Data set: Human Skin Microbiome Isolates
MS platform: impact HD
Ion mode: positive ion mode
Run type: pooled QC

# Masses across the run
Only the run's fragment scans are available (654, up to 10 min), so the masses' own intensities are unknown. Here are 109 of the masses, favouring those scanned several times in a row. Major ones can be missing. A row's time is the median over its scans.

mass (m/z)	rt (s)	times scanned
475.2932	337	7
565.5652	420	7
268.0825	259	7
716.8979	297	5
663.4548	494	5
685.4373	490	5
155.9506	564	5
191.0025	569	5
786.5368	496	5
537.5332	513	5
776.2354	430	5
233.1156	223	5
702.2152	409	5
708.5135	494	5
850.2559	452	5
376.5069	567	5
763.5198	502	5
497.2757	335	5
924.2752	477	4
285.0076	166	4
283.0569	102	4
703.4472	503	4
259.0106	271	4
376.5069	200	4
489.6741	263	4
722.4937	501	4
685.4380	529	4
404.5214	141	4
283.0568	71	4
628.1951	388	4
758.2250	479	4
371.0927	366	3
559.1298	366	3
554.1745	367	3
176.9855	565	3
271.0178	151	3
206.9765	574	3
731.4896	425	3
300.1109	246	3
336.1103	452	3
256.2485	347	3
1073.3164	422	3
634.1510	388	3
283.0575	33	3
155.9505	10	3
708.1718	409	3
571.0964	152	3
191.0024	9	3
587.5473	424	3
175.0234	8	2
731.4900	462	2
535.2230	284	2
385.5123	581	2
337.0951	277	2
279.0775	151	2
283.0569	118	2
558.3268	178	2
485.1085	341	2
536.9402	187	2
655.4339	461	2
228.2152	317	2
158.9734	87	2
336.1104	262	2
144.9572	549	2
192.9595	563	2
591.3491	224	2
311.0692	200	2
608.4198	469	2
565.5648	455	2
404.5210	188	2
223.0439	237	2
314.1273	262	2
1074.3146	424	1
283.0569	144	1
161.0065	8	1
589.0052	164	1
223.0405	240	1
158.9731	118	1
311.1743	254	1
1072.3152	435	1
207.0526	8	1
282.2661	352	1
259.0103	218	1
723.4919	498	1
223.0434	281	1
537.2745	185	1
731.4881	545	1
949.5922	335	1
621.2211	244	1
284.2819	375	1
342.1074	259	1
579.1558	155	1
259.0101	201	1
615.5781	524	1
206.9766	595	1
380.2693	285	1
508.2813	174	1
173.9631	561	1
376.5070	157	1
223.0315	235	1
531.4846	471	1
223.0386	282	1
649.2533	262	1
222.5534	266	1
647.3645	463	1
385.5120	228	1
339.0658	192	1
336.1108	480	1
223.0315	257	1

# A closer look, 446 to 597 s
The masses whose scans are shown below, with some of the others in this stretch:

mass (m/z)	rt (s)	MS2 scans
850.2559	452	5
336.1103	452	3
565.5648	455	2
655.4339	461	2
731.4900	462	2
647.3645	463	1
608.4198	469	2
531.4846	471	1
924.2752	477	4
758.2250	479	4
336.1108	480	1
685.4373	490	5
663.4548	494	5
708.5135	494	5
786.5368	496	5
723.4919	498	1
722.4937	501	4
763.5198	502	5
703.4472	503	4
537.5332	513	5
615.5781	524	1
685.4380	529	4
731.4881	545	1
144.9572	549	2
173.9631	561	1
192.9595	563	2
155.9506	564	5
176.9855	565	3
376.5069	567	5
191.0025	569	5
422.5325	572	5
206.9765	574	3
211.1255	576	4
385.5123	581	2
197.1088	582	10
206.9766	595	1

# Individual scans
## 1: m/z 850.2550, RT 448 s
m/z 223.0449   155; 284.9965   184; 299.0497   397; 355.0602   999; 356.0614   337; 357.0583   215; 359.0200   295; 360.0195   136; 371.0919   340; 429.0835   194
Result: Best ion formula, uncertain: C42H44NO18+. Another ion of the same compound would help confirm this. Confidence 0.64.
Peak assignments: m/z 223.0449 C7H11O8+ | m/z 284.9965 C6H7NO12+• | m/z 360.0195 C12H10NO12+ | m/z 371.0919 C23H15O5+ | m/z 429.0835 C24H15NO7+•

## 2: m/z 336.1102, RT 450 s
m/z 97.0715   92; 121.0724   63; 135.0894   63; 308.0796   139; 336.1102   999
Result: Best ion formula, uncertain: C17H14N5O3+. This scan alone may not settle the call.

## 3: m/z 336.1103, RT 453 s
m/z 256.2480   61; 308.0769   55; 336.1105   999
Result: Best ion formula, uncertain: C17H14N5O3+. This scan alone may not settle the call.

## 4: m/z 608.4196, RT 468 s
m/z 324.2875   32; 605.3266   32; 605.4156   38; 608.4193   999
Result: Best ion formula, uncertain: C31H64NO6P2+. This scan alone may not settle the call.

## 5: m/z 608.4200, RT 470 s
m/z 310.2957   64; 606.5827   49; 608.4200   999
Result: Best ion formula, uncertain: C31H64NO6P2+. This scan alone may not settle the call.

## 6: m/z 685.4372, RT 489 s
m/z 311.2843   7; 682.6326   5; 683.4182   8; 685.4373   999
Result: Best ion formula, uncertain: C42H63NaO4P+. Another ion of the same compound would help confirm this.

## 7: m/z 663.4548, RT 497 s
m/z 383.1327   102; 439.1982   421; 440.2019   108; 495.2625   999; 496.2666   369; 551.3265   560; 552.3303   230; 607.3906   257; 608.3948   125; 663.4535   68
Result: Composition C42H64O4P+; not identified further. This scan alone may not settle the call.

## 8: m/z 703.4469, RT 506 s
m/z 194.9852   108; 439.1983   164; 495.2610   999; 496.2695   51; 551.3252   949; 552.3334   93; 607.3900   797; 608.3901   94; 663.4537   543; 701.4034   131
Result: Best ion formula, uncertain: C42H65NaO5P+. Confidence 0.87.
Peak assignments: m/z 551.3252 C32H49NaO4P+ | m/z 663.4537 C42H64O4P+

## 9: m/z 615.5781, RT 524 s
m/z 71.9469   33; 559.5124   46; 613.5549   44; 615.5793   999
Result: Likely inorganic or metal-containing ion. This scan alone may not settle the call. Confidence 0.78.

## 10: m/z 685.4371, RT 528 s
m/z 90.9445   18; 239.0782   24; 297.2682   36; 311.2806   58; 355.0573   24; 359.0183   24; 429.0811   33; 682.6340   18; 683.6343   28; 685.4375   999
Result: Best ion formula, uncertain: C42H63NaO4P+. Another ion of the same compound would help confirm this.

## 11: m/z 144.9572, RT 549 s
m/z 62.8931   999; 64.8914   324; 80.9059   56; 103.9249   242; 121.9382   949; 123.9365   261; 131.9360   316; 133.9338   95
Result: Likely inorganic or metal-containing ion. Confidence 0.80.

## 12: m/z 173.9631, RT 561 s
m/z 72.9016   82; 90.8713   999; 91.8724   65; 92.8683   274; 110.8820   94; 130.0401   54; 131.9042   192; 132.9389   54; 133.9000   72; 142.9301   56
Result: Likely inorganic or metal-containing ion. Confidence 0.80.

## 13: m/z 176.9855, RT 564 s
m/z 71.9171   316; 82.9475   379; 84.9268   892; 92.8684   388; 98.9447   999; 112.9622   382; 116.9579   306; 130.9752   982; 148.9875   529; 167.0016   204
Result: Likely inorganic or metal-containing ion. Confidence 0.80.

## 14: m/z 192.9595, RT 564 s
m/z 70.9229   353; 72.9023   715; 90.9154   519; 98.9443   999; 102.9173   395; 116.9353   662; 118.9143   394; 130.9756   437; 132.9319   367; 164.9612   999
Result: Likely inorganic or metal-containing ion. Confidence 0.80.

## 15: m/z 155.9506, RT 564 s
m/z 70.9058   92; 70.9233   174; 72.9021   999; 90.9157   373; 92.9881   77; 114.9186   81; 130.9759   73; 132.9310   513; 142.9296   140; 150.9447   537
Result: Likely inorganic or metal-containing ion. Confidence 0.80.

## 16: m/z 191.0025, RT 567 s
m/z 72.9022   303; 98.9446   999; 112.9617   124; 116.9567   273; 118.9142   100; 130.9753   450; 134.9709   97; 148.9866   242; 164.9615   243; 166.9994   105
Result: Likely inorganic or metal-containing ion. Confidence 0.80.

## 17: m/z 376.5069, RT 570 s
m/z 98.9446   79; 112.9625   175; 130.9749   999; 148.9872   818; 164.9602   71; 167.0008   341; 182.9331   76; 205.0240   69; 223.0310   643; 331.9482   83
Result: Likely inorganic or metal-containing ion. This scan alone may not settle the call. Confidence 0.78.

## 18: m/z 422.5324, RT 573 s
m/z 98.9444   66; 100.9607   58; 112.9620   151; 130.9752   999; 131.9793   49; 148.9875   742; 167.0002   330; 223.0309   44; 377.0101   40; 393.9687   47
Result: Likely inorganic or metal-containing ion. Confidence 0.80.

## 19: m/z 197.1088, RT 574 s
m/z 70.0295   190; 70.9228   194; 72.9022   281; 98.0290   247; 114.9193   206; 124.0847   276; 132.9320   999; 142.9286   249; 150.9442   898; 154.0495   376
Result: Likely inorganic or metal-containing ion. This scan alone may not settle the call. Confidence 0.74.

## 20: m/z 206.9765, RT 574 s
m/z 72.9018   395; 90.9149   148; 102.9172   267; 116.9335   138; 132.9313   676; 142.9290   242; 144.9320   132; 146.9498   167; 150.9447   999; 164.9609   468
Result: Likely inorganic or metal-containing ion. Confidence 0.80.

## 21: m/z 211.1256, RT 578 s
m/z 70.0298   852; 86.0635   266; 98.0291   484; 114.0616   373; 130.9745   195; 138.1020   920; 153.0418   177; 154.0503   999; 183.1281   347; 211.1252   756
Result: No annotation.

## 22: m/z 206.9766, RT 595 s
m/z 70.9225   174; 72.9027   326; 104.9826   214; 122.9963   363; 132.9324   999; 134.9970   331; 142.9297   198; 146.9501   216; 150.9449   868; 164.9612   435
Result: Likely inorganic or metal-containing ion. Confidence 0.80.

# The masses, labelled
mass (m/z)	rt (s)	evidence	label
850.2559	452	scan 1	tentatively C42H44NO18+
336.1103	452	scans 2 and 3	tentatively C17H14N5O3+
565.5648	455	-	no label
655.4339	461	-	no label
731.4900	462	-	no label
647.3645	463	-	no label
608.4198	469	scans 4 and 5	tentatively C31H64NO6P2+
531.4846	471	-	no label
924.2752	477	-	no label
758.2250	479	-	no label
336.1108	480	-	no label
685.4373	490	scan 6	tentatively C42H63NaO4P+
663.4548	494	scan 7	probably C42H64O4P+
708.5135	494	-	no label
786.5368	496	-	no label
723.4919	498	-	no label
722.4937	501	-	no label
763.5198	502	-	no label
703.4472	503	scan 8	tentatively C42H65NaO5P+
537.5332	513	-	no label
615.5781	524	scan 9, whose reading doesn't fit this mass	no label
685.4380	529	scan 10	tentatively C42H63NaO4P+
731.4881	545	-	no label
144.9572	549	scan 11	probably an inorganic or metal-containing ion
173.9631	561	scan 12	probably an inorganic or metal-containing ion
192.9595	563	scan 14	probably an inorganic or metal-containing ion
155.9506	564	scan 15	probably an inorganic or metal-containing ion
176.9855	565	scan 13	probably an inorganic or metal-containing ion
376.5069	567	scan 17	probably an inorganic or metal-containing ion
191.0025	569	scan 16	probably an inorganic or metal-containing ion
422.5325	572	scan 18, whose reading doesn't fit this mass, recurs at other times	no label (perhaps background, or a peak's tail)
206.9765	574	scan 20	probably an inorganic or metal-containing ion
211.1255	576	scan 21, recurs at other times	no label (perhaps background, or a peak's tail)
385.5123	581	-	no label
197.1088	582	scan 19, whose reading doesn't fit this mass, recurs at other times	no label (perhaps background, or a peak's tail)
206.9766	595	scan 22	probably an inorganic or metal-containing ion